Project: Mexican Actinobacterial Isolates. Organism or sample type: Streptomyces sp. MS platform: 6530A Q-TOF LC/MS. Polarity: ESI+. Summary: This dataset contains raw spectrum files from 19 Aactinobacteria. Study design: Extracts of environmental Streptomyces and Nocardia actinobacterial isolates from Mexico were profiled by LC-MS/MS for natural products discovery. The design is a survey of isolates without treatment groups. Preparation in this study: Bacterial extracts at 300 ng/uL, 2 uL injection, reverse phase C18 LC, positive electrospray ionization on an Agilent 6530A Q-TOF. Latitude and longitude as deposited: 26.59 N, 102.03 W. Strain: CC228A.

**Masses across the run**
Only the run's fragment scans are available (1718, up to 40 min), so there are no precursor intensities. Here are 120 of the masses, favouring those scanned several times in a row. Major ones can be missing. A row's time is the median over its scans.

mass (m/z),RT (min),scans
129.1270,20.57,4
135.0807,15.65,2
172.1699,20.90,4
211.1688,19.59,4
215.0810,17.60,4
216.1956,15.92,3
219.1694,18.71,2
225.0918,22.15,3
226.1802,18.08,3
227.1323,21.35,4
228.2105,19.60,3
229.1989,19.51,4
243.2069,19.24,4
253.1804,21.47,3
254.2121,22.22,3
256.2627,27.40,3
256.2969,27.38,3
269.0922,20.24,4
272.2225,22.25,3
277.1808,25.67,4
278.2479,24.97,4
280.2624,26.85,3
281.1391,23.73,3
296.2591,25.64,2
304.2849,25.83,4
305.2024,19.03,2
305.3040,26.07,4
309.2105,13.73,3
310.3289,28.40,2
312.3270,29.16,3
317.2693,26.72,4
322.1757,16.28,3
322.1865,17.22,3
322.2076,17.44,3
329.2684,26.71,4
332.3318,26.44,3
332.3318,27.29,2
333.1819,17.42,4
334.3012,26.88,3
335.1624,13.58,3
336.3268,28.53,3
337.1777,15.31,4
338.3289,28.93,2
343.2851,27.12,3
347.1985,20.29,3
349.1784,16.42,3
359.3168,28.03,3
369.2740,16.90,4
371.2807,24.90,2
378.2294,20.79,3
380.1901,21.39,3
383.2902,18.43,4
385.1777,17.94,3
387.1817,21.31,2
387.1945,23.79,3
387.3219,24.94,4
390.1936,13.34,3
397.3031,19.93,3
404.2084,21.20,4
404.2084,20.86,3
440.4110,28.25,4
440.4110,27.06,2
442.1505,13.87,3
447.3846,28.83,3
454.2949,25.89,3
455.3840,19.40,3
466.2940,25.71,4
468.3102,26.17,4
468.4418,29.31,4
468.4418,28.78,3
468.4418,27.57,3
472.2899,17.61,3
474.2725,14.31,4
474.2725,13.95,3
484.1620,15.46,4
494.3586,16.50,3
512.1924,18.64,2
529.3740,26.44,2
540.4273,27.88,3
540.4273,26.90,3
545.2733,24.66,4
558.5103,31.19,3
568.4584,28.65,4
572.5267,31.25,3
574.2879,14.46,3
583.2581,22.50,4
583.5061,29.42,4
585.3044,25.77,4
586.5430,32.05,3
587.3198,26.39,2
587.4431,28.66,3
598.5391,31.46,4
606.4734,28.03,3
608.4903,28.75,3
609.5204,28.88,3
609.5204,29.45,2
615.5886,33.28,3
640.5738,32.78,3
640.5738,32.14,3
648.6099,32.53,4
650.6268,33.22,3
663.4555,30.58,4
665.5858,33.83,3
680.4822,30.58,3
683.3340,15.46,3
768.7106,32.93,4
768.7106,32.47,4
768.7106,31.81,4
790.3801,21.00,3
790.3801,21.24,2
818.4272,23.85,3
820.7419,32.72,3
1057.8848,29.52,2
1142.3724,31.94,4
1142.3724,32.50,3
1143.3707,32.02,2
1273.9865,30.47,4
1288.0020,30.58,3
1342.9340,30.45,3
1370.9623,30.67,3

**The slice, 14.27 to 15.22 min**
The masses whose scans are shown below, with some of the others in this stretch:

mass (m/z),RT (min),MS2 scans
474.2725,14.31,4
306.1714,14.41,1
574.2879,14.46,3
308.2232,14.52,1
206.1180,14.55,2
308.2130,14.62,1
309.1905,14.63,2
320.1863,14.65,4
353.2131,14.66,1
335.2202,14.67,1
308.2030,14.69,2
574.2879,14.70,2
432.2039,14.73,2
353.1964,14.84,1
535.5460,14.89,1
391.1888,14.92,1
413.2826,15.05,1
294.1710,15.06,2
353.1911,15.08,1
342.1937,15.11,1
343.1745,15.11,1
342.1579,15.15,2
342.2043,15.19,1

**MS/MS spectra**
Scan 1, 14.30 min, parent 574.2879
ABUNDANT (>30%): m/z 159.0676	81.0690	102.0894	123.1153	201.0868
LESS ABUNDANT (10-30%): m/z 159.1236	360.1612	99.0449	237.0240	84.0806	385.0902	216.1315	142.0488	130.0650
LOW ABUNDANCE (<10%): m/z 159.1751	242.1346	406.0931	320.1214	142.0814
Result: Low-mass fragments fit 159.1751 C10H23O+, 84.0806 C5H10N+. Possible markers: 84.0806 (lysine or pipecolate immonium). No formula scored well. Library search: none.

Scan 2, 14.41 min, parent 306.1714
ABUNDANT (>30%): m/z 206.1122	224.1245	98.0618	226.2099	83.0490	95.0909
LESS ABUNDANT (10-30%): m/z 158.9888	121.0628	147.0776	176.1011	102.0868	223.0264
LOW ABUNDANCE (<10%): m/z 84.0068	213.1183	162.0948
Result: Low-mass fragments fit 98.0618 C5H8NO+, 84.0068 C3H2NO2+. No formula scored well. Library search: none.

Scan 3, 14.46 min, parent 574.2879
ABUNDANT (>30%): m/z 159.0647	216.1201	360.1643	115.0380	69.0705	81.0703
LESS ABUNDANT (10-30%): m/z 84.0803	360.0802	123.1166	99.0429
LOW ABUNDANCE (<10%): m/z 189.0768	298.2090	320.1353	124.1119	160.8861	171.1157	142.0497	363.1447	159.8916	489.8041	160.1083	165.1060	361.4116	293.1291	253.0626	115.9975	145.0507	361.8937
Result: Low-mass fragments fit 84.0803 C5H10N+, 69.0705 C5H9+. Possible markers: 84.0803 (lysine or pipecolate immonium). No formula scored well. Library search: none.

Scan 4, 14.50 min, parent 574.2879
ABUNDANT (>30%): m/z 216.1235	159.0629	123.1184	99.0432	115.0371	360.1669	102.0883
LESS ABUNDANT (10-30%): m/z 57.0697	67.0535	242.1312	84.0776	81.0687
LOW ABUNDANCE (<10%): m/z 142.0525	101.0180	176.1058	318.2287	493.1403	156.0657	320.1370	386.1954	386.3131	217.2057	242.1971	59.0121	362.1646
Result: Low-mass fragments fit 123.1184 C9H15+, 57.0697 C4H9+. No formula scored well. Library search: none.

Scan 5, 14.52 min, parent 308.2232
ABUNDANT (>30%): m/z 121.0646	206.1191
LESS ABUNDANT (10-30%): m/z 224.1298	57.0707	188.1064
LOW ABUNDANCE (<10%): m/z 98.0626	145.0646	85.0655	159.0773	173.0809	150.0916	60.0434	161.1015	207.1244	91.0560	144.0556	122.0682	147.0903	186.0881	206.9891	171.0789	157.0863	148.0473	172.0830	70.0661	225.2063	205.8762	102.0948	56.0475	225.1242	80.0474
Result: C18H30NO3+; most likely C18H29NO3 as [M+H]+. No structure assigned. (p = 0.83).
Peak assignments: 57.0707: C4H9+ | 85.0655: C5H9O+ | 121.0646: C8H9O+ | 145.0646: C10H9O+ | 150.0916: C9H12NO+ | 206.1191: C12H16NO2+ | 224.1298: C12H18NO3+ loss of C6H12

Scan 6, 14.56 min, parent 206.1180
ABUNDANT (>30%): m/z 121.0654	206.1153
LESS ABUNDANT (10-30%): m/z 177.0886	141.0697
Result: The ion is C12H16NO2+. (p = 0.91).
Peak assignments: 121.0654: C8H9O+ loss of C4H7NO | 141.0697: C11H9+ | 206.1153: C12H16NO2+ (precursor)

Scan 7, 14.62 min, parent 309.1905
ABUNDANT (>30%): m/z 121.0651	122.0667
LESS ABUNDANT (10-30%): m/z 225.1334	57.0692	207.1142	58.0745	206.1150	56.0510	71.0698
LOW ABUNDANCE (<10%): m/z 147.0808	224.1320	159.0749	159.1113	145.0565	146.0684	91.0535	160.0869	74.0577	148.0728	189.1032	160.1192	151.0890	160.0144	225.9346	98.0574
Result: Low-mass fragments fit 57.0692 C4H9+, 56.0510 C3H6N+. No formula scored well. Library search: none.

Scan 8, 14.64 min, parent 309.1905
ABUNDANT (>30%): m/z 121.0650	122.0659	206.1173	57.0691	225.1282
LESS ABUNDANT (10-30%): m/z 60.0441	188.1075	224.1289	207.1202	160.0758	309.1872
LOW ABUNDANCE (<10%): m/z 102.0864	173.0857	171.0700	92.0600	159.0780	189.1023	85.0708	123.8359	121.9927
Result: Low-mass fragments fit 60.0441 C2H6NO+, 57.0691 C4H9+. No formula scored well. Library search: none.

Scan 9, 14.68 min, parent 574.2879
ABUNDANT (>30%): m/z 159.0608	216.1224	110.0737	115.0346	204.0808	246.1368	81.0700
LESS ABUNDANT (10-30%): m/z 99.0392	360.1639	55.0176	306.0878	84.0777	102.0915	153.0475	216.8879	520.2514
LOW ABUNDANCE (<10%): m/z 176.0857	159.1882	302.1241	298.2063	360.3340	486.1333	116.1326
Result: Best ion formula, uncertain: C27H44NO12+. A better scan would help confirm this. (p = 0.76).
Peak assignments: 55.0176: C3H3O+ | 81.0700: C6H9+ | 102.0915: C5H12NO+ | 204.0808: C15H10N+ | 216.1224: C10H18NO4+ | 302.1241: C13H20NO7+ | 360.1639: C16H26NO8+ | 520.2514: C27H38NO9+ loss of 3 H2O

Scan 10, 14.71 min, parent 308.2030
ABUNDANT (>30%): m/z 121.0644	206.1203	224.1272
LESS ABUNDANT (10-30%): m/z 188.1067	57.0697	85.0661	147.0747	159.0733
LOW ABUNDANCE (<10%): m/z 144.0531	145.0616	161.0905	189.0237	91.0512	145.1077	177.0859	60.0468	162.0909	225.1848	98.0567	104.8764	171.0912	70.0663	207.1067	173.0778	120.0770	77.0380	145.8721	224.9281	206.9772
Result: Low-mass fragments fit 57.0697 C4H9+. No formula scored well. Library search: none.

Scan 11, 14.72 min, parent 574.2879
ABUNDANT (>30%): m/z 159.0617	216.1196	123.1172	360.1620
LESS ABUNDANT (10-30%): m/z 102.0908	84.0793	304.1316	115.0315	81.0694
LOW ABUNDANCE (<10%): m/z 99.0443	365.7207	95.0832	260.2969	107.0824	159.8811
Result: Best ion formula, uncertain: C27H44NO12+. Some main peaks are unassigned, so the spectrum may be mixed.

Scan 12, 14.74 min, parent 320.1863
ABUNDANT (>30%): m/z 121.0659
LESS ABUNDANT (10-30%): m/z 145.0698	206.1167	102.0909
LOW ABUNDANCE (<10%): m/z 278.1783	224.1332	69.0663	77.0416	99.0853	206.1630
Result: Best ion formula, uncertain: C18H26NO4+. (p = 0.52).
Peak assignments: 102.0909: C5H12NO+ | 121.0659: C8H9O+ | 206.1167: C12H16NO2+ | 278.1783: C16H24NO3+ loss of C2H2O

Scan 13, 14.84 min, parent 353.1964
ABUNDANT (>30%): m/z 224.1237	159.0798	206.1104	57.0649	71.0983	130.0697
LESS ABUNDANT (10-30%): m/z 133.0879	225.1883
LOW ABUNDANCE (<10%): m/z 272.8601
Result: Tentative formulas, best first: C19H29O6+, score 0.22. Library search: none.

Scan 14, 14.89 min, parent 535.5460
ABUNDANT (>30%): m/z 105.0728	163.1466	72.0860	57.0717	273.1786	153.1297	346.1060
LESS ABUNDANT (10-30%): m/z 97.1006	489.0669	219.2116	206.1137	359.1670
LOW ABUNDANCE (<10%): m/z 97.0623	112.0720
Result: Low-mass fragments fit 97.1006 C7H13+, 57.0717 C4H9+. No formula scored well. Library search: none.

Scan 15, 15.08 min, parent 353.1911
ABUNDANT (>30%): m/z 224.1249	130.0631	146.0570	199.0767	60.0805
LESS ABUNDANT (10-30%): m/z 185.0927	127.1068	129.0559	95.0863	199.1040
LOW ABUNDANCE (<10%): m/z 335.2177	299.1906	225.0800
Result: Low-mass fragments fit 95.0863 C7H11+, 60.0805 C3H10N+. No formula scored well. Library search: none.

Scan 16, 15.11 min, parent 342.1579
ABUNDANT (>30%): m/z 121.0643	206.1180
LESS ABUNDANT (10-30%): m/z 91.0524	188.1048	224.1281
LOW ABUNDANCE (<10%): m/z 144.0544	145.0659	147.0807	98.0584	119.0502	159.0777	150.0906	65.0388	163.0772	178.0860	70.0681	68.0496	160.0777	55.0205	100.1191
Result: No formula scored well. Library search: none.

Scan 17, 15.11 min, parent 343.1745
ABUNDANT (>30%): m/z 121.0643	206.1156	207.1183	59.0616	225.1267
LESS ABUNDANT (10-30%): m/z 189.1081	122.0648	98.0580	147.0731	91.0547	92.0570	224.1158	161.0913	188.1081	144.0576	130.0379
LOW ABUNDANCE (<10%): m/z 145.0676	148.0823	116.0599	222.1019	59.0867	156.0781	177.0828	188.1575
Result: Low-mass fragments fit 59.0867 C4H11+, 59.0616 C2H7N2+. No formula scored well. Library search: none.

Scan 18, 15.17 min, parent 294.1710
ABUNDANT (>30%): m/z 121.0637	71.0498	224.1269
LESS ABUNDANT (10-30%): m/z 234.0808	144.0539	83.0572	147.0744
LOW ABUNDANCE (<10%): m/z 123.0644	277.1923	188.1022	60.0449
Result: Best ion formula, uncertain: C16H24NO4+. (p = 0.73).
Peak assignments: 60.0449: C2H6NO+ | 71.0498: C4H7O+ | 121.0637: C8H9O+ | 123.0644: C4H11O4+ | 224.1269: C12H18NO3+ loss of C4H6O

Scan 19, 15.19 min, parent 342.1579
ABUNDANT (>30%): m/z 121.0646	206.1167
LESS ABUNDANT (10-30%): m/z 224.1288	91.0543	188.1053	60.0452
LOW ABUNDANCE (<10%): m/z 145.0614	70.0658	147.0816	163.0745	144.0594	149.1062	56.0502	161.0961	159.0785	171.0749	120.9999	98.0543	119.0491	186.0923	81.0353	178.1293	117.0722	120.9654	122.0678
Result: Low-mass fragments fit 70.0658 C4H8N+, 60.0452 C2H6NO+. No formula scored well. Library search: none.

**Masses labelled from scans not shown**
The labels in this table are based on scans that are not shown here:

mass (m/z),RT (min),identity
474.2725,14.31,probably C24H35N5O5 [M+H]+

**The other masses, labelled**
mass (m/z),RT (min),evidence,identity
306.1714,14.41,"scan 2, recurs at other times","unlabelled (perhaps background, or a peak's tail)"
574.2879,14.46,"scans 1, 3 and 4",unlabelled
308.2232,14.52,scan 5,probably C18H29NO3 [M+H]+
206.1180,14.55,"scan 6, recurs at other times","C12H16NO2+ (perhaps background, or a peak's tail)"
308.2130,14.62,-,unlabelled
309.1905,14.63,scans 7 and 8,unlabelled
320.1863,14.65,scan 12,tentatively C18H26NO4+
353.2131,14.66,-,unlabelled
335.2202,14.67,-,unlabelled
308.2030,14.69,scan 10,unlabelled
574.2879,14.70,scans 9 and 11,tentatively C27H44NO12+
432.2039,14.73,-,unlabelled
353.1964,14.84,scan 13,unlabelled
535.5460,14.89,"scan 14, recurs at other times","unlabelled (perhaps background, or a peak's tail)"
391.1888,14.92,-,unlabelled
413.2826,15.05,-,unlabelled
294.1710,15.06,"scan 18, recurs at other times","tentatively C16H24NO4+ (perhaps background, or a peak's tail)"
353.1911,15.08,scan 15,unlabelled
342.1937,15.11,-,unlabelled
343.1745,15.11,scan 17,unlabelled
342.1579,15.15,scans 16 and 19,unlabelled
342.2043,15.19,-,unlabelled